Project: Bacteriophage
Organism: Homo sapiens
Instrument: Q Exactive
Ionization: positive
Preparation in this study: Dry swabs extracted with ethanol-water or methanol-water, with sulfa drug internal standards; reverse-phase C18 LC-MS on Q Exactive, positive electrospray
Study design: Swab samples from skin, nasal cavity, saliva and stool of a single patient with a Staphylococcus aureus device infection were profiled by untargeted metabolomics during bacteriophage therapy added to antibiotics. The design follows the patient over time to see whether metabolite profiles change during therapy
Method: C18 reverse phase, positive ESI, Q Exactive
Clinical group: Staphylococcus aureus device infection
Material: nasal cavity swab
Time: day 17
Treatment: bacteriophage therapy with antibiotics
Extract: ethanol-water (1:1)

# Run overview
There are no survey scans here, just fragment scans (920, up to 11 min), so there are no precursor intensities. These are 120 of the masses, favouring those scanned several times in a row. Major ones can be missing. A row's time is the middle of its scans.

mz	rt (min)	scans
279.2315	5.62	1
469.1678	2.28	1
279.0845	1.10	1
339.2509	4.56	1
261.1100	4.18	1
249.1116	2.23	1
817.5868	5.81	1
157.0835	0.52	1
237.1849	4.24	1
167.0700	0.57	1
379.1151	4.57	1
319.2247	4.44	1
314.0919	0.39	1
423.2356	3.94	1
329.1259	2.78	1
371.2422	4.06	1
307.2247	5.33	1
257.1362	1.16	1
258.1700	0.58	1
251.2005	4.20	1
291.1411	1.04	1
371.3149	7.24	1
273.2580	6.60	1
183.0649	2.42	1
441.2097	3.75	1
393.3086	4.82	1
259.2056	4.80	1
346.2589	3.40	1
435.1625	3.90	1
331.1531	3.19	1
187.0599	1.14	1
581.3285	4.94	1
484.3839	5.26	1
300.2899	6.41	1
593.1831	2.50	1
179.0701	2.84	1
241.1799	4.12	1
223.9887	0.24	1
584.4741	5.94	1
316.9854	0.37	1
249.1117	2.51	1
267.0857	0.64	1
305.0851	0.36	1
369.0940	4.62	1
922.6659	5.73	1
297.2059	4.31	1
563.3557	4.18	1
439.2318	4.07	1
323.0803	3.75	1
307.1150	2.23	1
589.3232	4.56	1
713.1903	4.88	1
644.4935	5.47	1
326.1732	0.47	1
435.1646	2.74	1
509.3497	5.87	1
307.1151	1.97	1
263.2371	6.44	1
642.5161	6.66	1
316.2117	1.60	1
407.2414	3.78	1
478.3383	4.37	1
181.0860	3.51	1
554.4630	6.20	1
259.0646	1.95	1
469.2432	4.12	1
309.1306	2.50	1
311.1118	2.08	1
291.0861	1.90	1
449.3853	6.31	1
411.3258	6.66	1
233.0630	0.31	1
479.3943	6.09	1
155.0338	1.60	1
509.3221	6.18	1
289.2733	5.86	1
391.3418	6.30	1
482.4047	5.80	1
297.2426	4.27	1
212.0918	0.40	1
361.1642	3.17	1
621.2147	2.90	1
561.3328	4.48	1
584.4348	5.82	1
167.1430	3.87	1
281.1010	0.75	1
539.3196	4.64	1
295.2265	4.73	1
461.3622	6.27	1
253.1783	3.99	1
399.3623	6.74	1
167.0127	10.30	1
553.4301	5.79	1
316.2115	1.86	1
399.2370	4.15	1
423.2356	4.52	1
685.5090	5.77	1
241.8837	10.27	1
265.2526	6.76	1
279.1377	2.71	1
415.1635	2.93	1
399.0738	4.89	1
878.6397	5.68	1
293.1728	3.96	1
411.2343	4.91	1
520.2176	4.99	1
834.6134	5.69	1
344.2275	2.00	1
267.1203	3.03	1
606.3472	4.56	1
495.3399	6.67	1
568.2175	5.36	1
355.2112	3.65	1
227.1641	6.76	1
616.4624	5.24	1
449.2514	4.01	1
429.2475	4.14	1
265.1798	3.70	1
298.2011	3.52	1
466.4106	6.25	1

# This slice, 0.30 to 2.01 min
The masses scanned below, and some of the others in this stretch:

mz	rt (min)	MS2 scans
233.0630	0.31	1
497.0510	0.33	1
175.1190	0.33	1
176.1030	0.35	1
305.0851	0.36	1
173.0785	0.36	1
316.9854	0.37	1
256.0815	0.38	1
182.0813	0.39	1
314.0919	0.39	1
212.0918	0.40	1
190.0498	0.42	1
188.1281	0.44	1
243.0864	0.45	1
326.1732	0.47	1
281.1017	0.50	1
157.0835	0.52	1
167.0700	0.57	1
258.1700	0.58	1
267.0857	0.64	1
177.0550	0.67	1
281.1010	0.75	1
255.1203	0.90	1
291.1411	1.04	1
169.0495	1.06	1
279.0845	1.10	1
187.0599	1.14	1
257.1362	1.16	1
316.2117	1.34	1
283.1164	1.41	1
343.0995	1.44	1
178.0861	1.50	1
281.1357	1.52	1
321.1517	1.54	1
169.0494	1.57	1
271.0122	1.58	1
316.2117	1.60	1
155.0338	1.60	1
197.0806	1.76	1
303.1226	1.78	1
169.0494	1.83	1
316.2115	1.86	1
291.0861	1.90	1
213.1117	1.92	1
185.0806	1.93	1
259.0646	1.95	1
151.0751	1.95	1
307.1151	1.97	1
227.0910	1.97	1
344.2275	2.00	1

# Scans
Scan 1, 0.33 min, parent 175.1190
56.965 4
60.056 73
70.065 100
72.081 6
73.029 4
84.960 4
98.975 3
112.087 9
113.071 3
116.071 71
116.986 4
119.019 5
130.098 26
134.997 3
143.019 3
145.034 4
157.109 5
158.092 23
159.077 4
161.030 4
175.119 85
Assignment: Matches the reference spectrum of Arginine. Formula C6H14N4O2, ion [M+H]+, structure N=C(N)NCCCC(N)C(=O)O. (Organic acids and derivatives > Carboxylic acids and derivatives).
Fragment ions:
- m/z 70.065 C4H8N+ (loss of C2H7N3O2)
- m/z 72.081 C4H10N+ (loss of C2H5N3O2)
- m/z 112.087 C5H10N3+ (loss of CH5NO2)
- m/z 113.071 C5H9N2O+ (loss of CH6N2O)
- m/z 116.071 C5H10NO2+ from *CCCC(N)C(=O)O
- m/z 130.098 C5H12N3O+ (loss of CH3NO)
- m/z 157.109 C6H13N4O+ (loss of H2O)
- m/z 158.092 C6H12N3O2+ (loss of NH3)
- m/z 175.119 C6H15N4O2+ precursor

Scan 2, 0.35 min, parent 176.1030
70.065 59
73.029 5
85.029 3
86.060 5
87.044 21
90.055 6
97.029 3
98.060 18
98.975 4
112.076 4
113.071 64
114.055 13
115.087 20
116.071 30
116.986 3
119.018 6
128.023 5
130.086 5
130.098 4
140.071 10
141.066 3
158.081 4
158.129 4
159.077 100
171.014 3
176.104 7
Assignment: Formula C6H13N3O3, ion [M+H]+. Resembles Citrulline (N(CCCC(N)C(=O)O)C(N)=O) but not peak for peak; possibly an isomer. Belongs to Organic acids and derivatives > Carboxylic acids and derivatives.
Fragment ions:
- m/z 70.065 C4H8N+ (loss of C2H6N2O3)
- m/z 86.060 C4H8NO+ (loss of C2H6N2O2)
- m/z 113.071 C5H9N2O+ (loss of CH5NO2)
- m/z 114.055 C5H8NO2+ (loss of CH6N2O)
- m/z 115.087 C5H11N2O+ (loss of CH3NO2)
- m/z 116.071 C5H10NO2+ (loss of CH4N2O)
- m/z 130.098 C5H12N3O+ (loss of CH2O2)
- m/z 141.066 C6H9N2O2+ (loss of H2O + NH3)
- m/z 159.077 C6H11N2O3+ (loss of NH3)
- m/z 176.104 C6H14N3O3+ precursor

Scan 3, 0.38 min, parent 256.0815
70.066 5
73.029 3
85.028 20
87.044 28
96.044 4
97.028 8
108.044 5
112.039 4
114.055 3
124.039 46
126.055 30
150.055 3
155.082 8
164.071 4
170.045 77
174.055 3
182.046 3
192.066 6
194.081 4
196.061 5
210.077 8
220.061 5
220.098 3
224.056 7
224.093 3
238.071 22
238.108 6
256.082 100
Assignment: C11H14NO6+; most likely C11H13NO6 as [M+H]+. No structure assigned.
Fragment ions:
- m/z 70.066 C4H8N+ (loss of C7H6O6)
- m/z 85.028 C4H5O2+ (loss of C7H9NO4)
- m/z 87.044 C4H7O2+ (loss of C7H7NO4)
- m/z 96.044 C5H6NO+ (loss of C6H8O5)
- m/z 97.028 C5H5O2+ (loss of C6H9NO4)
- m/z 108.044 C6H6NO+ (loss of C5H8O5)
- m/z 112.039 C5H6NO2+ (loss of C6H8O4)
- m/z 114.055 C5H8NO2+ (loss of C6H6O4)
- m/z 124.039 C6H6NO2+ (loss of C5H8O4)
- m/z 126.055 C6H8NO2+ (loss of C5H6O4)
- m/z 164.071 C9H10NO2+ (loss of C2H4O4)
- m/z 170.045 C7H8NO4+ (loss of C4H6O2)
- m/z 192.066 C10H10NO3+ (loss of CH2O2 + H2O)
- m/z 194.081 C10H12NO3+ (loss of CH2O3)
- m/z 196.061 C9H10NO4+ (loss of C2H4O2)
- m/z 210.077 C10H12NO4+ (loss of CH2O2)
- m/z 220.061 C11H10NO4+ (loss of 2 H2O)
- m/z 224.056 C10H10NO5+ (loss of CH4O)
- m/z 238.071 C11H12NO5+ (loss of H2O)
- m/z 256.082 C11H14NO6+ precursor

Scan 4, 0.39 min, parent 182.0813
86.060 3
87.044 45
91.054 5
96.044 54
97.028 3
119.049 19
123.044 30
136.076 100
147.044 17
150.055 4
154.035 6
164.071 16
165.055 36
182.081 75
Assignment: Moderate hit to Tyrosine, NC(Cc1ccc(O)cc1)C(=O)O; C9H11NO3 as [M+H]+. The formula is firmer than the structure. Class: Organic acids and derivatives / Carboxylic acids and derivatives.
Fragment ions:
- m/z 91.054 C7H7+ (loss of C2H5NO3)
- m/z 119.049 C8H7O+ (loss of CH5NO2)
- m/z 123.044 C7H7O2+ (loss of C2H5NO)
- m/z 136.076 C8H10NO+ (loss of CH2O2)
- m/z 147.044 C9H7O2+ (loss of H2O + NH3)
- m/z 165.055 C9H9O3+ (loss of NH3)
- m/z 182.081 C9H12NO3+ precursor

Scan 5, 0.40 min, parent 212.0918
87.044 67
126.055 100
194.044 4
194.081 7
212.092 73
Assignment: C10H14NO4+; most likely C10H13NO4 as [M+H]+. No structure assigned.
Candidates for C10H13NO4 [M+H]+, with the chance of each:
- 4-(3-hydroxy-2-methyl-4-oxo-1-pyridinyl)butanoic acid, Cc1c(O)c(=O)ccn1CCCC(=O)O (0.12)
- 4-[5-hydroxy-2-(hydroxymethyl)pyridin-1-ium-1-yl]butanoate, O=C([O-])CCC[n+]1cc(O)ccc1CO (0.04)
- not listed (0.84)
Fragment ions:
- m/z 87.044 C4H7O2+ (loss of C6H7NO2)
- m/z 126.055 C6H8NO2+ (loss of C4H6O2)
- m/z 194.081 C10H12NO3+ (loss of H2O)
- m/z 212.092 C10H14NO4+ precursor

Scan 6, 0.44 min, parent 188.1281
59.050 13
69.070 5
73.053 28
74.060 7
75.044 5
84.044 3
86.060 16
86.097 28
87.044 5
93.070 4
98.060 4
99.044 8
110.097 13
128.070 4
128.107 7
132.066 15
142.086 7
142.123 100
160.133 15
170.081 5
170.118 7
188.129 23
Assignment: The ion is C9H18NO3+. Class: Carboxylic acids and derivatives.
Candidates for C9H19NO4 [M+H-H2O]+, with the chance of each:
- CC(C)CC(NC(C)C(O)O)C(=O)O (0.15)
- CCC(C)C(NC(C)C(O)O)C(=O)O (0.03)
- not listed (0.82)
Fragment ions:
- m/z 59.050 C3H7O+ (loss of C6H11NO2)
- m/z 69.070 C5H9+ (loss of C4H9NO3)
- m/z 74.060 C3H8NO+ (loss of C6H10O2)
- m/z 75.044 C3H7O2+ (loss of C6H11NO)
- m/z 86.060 C4H8NO+ (loss of C5H10O2)
- m/z 86.097 C5H12N+ (loss of C4H6O3)
- m/z 87.044 C4H7O2+ (loss of C5H11NO)
- m/z 99.044 C5H7O2+ (loss of C4H11NO)
- m/z 110.097 C7H12N+ (loss of C2H6O3)
- m/z 128.070 C6H10NO2+ (loss of C3H8O)
- m/z 128.107 C7H14NO+ (loss of C2H4O2)
- m/z 132.066 C5H10NO3+ (loss of C4H8)
- m/z 142.086 C7H12NO2+ (loss of C2H6O)
- m/z 142.123 C8H16NO+ (loss of CH2O2)
- m/z 160.133 C8H18NO2+ (loss of CO)
- m/z 170.118 C9H16NO2+ (loss of H2O)
- m/z 188.129 C9H18NO3+ precursor

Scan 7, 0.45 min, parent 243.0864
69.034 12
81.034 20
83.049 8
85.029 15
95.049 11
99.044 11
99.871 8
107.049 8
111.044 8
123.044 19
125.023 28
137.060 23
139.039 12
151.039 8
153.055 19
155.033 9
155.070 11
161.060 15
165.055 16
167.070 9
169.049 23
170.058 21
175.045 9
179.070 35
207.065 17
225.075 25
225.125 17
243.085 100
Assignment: The ion is C11H15O6+.
Fragment ions:
- m/z 69.034 C4H5O+ (loss of C7H10O5)
- m/z 81.034 C5H5O+ (loss of C6H10O5)
- m/z 83.049 C5H7O+ (loss of C6H8O5)
- m/z 85.029 C4H5O2+ (loss of C7H10O4)
- m/z 95.049 C6H7O+ (loss of C5H8O5)
- m/z 99.044 C5H7O2+ (loss of C6H8O4)
- m/z 107.049 C7H7O+ (loss of C4H8O5)
- m/z 111.044 C6H7O2+ (loss of C5H8O4)
- m/z 123.044 C7H7O2+ (loss of C4H8O4)
- m/z 125.023 C6H5O3+ (loss of C5H10O3)
- m/z 137.060 C8H9O2+ (loss of C3H6O4)
- m/z 139.039 C7H7O3+ (loss of C4H8O3)
- m/z 151.039 C8H7O3+ (loss of C3H8O3)
- m/z 153.055 C8H9O3+ (loss of C3H6O3)
- m/z 155.070 C8H11O3+ (loss of C3H4O3)
- m/z 161.060 C10H9O2+
- m/z 165.055 C9H9O3+ (loss of C2H6O3)
- m/z 167.070 C9H11O3+ (loss of C2H4O3)
- m/z 169.049 C8H9O4+ (loss of C3H6O2)
- m/z 170.058 C8H10O4+•
- m/z 179.070 C10H11O3+ (loss of CH2O2 + H2O)
- m/z 207.065 C11H11O4+ (loss of 2 H2O)
- m/z 225.075 C11H13O5+ (loss of H2O)
- m/z 243.085 C11H15O6+ precursor

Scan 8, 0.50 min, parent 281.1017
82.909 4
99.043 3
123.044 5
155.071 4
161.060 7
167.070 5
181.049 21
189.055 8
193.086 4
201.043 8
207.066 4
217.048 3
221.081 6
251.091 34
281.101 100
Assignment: Ion formula probably C14H17O6+. Another ion of the same compound would help confirm this.
Fragment ions:
- m/z 99.043 C5H7O2+ (loss of C9H10O4)
- m/z 123.044 C7H7O2+ (loss of C7H10O4)
- m/z 155.071 C8H11O3+ (loss of C6H6O3)
- m/z 161.060 C10H9O2+ (loss of C4H8O4)
- m/z 167.070 C9H11O3+ (loss of C5H6O3)
- m/z 181.049 C9H9O4+ (loss of C5H8O2)
- m/z 189.055 C11H9O3+ (loss of C3H8O3)
- m/z 193.086 C11H13O3+ (loss of C3H4O3)
- m/z 221.081 C12H13O4+ (loss of C2H4O2)
- m/z 251.091 C13H15O5+ (loss of CH2O)
- m/z 281.101 C14H17O6+ precursor

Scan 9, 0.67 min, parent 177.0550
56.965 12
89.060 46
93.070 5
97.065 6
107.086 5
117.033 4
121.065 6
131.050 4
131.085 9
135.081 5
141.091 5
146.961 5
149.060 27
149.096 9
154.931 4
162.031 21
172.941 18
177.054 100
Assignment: The ion is C10H9O3+.

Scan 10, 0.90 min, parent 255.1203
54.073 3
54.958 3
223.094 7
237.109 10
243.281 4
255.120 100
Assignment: The ion is C11H20NaO5+.
Fragment ions:
- m/z 223.094 C10H16NaO4+ (loss of CH4O)
- m/z 237.109 C11H18NaO4+ (loss of H2O)
- m/z 255.120 C11H20NaO5+ precursor

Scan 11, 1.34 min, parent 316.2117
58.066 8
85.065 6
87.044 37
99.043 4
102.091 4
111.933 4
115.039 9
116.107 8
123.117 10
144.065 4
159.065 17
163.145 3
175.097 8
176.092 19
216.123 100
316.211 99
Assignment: C16H30NO5+; most likely C16H29NO5 as [M+H]+. No structure assigned.
Candidates for C16H29NO5 [M+H]+, with the chance of each:
- COC(=O)CCC(=O)OCCN1C(C)(C)CC(O)CC1(C)C (0.49)
- C=C(CC(=O)OC)OOCCN1C(C)(C)CC(O)CC1(C)C (0.06)
- COC(=O)CCC(=O)OCCN1C(C)(C)CCC(O)C1(C)C (0.03)
- not listed (0.42)
Fragment ions:
- m/z 58.066 C3H8N+
- m/z 85.065 C5H9O+
- m/z 87.044 C4H7O2+
- m/z 115.039 C5H7O3+
- m/z 116.107 C6H14NO+
- m/z 123.117 C9H15+ (loss of C7H15NO5)
- m/z 144.065 C6H10NO3+ (loss of C10H20O2)
- m/z 159.065 C7H11O4+ (loss of C9H19NO)
- m/z 175.097 C8H15O4+ (loss of C8H15NO)
- m/z 176.092 C7H14NO4+ (loss of C9H16O)
- m/z 216.123 C10H18NO4+ (loss of C6H12O)
- m/z 316.211 C16H30NO5+ precursor

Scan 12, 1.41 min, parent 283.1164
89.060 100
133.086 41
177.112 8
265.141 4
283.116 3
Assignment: Low-mass fragments fit 133.086 C6H13O3+, 89.060 C4H9O2+. Commonly read as 133.086 (polyethylene glycol unit), 89.060 (polyethylene glycol unit), though other structures fit. Formula candidates: C14H19O6+ 0.40.

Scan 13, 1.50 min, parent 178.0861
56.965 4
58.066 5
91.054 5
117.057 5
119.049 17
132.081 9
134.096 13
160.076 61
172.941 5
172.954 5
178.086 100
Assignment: The ion is C10H12NO2+.
Fragment ions:
- m/z 58.066 C3H8N+ (loss of C7H4O2)
- m/z 91.054 C7H7+ (loss of C3H5NO2)
- m/z 119.049 C8H7O+ (loss of C2H5NO)
- m/z 132.081 C9H10N+ (loss of CH2O2)
- m/z 134.096 C9H12N+ (loss of CO2)
- m/z 160.076 C10H10NO+ (loss of H2O)
- m/z 178.086 C10H12NO2+ precursor

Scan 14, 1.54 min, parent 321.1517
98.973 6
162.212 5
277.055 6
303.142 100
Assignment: Ion formula probably C12H26NaO8+.
Fragment ions:
- m/z 303.142 C12H24NaO7+ (loss of H2O)

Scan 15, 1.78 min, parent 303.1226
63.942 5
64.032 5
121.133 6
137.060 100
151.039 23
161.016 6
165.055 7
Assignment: C17H19O5+; most likely C17H18O5 as [M+H]+. No structure assigned.
Candidates for C17H18O5 [M+H]+, with the chance of each:
- COc1ccc(CC(=O)c2ccc(OC)c(OC)c2)cc1O (0.42)
- not listed (0.58)
Fragment ions:
- m/z 137.060 C8H9O2+ (loss of C9H10O3)
- m/z 151.039 C8H7O3+ (loss of C9H12O2)
- m/z 165.055 C9H9O3+ (loss of C8H10O2)

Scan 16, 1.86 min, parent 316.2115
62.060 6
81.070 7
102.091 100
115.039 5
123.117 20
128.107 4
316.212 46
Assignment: C16H30NO5+; most likely C16H29NO5 as [M+H]+. No structure assigned. Class: Fatty Acyls.
Candidates for C16H29NO5 [M+H]+, with the chance of each:
- COC(=O)CCC(=O)OCCN1C(C)(C)CC(O)CC1(C)C (0.11)
- CC1(C)CC(OC(=O)CCCC(=O)O)CC(C)(C)N1CCO (in silico) (0.03)
- COC(=O)CCC(=O)OC1CC(C)(C)N(CCO)C(C)(C)C1 (in silico) (0.03)
- not listed (0.83)
Fragment ions:
- m/z 62.060 C2H8NO+
- m/z 81.070 C6H9+
- m/z 102.091 C5H12NO+
- m/z 115.039 C5H7O3+
- m/z 123.117 C9H15+ (loss of C7H15NO5)
- m/z 316.212 C16H30NO5+ precursor

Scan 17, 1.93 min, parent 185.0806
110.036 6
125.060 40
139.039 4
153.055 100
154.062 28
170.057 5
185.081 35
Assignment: Neutral formula C9H12O4 ([M+H]+); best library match 3,4,5-Trimethoxyphenol, SMILES COc1cc(O)cc(OC)c1OC. Compound class: Benzenoids > Phenols.
Fragment ions:
- m/z 125.060 C7H9O2+ (loss of C2H4O2)
- m/z 139.039 C7H7O3+ (loss of C2H6O)
- m/z 153.055 C8H9O3+ (loss of CH4O)
- m/z 154.062 C8H10O3+•
- m/z 185.081 C9H13O4+ precursor

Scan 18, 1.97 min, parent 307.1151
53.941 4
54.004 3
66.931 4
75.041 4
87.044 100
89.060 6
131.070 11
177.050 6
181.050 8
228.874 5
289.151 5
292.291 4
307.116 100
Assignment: C14H20NaO6+; most likely C14H20O6 as [M+Na]+. No structure assigned.
Fragment ions:
- m/z 87.044 C4H7O2+
- m/z 89.060 C4H9O2+
- m/z 131.070 C6H11O3+ (loss of C8H9NaO3)
- m/z 181.050 C9H9O4+ (loss of C5H11NaO2)
- m/z 307.116 C14H20NaO6+ precursor

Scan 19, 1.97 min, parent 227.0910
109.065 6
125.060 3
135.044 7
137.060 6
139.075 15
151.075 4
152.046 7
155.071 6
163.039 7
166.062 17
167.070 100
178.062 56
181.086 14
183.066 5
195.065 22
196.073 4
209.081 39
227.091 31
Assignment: The ion is C11H15O5+.
Fragment ions:
- m/z 109.065 C7H9O+ (loss of C4H6O4)
- m/z 135.044 C8H7O2+ (loss of C3H8O3)
- m/z 137.060 C8H9O2+ (loss of C3H6O3)
- m/z 139.075 C8H11O2+ (loss of C3H4O3)
- m/z 151.075 C9H11O2+ (loss of C2H4O3)
- m/z 155.071 C8H11O3+ (loss of C3H4O2)
- m/z 163.039 C9H7O3+
- m/z 166.062 C9H10O3+•
- m/z 167.070 C9H11O3+ (loss of C2H4O2)
- m/z 178.062 C10H10O3+•
- m/z 181.086 C10H13O3+ (loss of CH2O2)
- m/z 183.066 C9H11O4+ (loss of C2H4O)
- m/z 195.065 C10H11O4+ (loss of CH4O)
- m/z 209.081 C11H13O4+ (loss of H2O)
- m/z 227.091 C11H15O5+ precursor

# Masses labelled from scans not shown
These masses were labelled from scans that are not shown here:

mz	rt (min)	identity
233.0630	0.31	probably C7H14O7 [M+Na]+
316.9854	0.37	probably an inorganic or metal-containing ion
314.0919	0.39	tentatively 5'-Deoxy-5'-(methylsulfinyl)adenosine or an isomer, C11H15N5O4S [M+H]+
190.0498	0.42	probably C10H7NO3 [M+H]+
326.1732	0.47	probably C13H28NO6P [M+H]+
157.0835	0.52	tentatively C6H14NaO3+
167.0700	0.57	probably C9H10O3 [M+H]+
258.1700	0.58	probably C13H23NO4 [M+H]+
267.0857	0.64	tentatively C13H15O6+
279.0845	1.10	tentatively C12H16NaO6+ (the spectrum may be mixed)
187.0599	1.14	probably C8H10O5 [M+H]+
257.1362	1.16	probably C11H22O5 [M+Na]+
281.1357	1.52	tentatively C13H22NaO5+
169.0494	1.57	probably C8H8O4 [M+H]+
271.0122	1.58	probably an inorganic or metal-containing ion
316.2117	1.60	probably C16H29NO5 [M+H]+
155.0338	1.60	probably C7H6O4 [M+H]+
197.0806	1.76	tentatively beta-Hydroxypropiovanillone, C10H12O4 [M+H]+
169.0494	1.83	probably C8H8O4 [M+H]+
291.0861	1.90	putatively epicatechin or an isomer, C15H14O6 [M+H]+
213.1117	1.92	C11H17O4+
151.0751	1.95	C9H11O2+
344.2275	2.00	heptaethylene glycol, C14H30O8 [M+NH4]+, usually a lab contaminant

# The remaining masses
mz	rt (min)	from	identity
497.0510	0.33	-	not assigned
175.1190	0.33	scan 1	putatively Arginine, C6H14N4O2 [M+H]+
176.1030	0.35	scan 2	tentatively Citrulline or an isomer, C6H13N3O3 [M+H]+
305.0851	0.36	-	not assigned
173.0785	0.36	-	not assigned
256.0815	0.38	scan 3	probably C11H13NO6 [M+H]+
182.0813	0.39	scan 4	tentatively Tyrosine or an isomer, C9H11NO3 [M+H]+
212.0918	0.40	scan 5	probably C10H13NO4 [M+H]+
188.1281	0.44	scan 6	C9H18NO3+
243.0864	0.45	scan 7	C11H15O6+
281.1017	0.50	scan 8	tentatively C14H17O6+
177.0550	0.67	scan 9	probably C10H9O3+
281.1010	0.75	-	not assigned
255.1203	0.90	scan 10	C11H20NaO5+
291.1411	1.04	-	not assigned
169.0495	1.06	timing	probably [M+H-H2O]+ of the molecule that gives 187.0599 (C8H10O5)
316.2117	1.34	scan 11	probably C16H29NO5 [M+H]+
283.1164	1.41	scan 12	not assigned
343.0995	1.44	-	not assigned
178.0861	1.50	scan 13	C10H12NO2+
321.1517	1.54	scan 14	tentatively C12H26NaO8+
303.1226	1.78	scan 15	probably C17H18O5 [M+H]+
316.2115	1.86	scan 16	probably C16H29NO5 [M+H]+
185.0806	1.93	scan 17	putatively 3,4,5-Trimethoxyphenol, C9H12O4 [M+H]+
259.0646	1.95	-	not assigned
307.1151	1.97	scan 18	probably C14H20O6 [M+Na]+
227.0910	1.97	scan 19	C11H15O5+

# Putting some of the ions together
- At 1.14 min, 2 masses probably come from one molecule, C8H10O5: 187.0599 [M+H]+ and 169.0495 [M+H-H2O]+.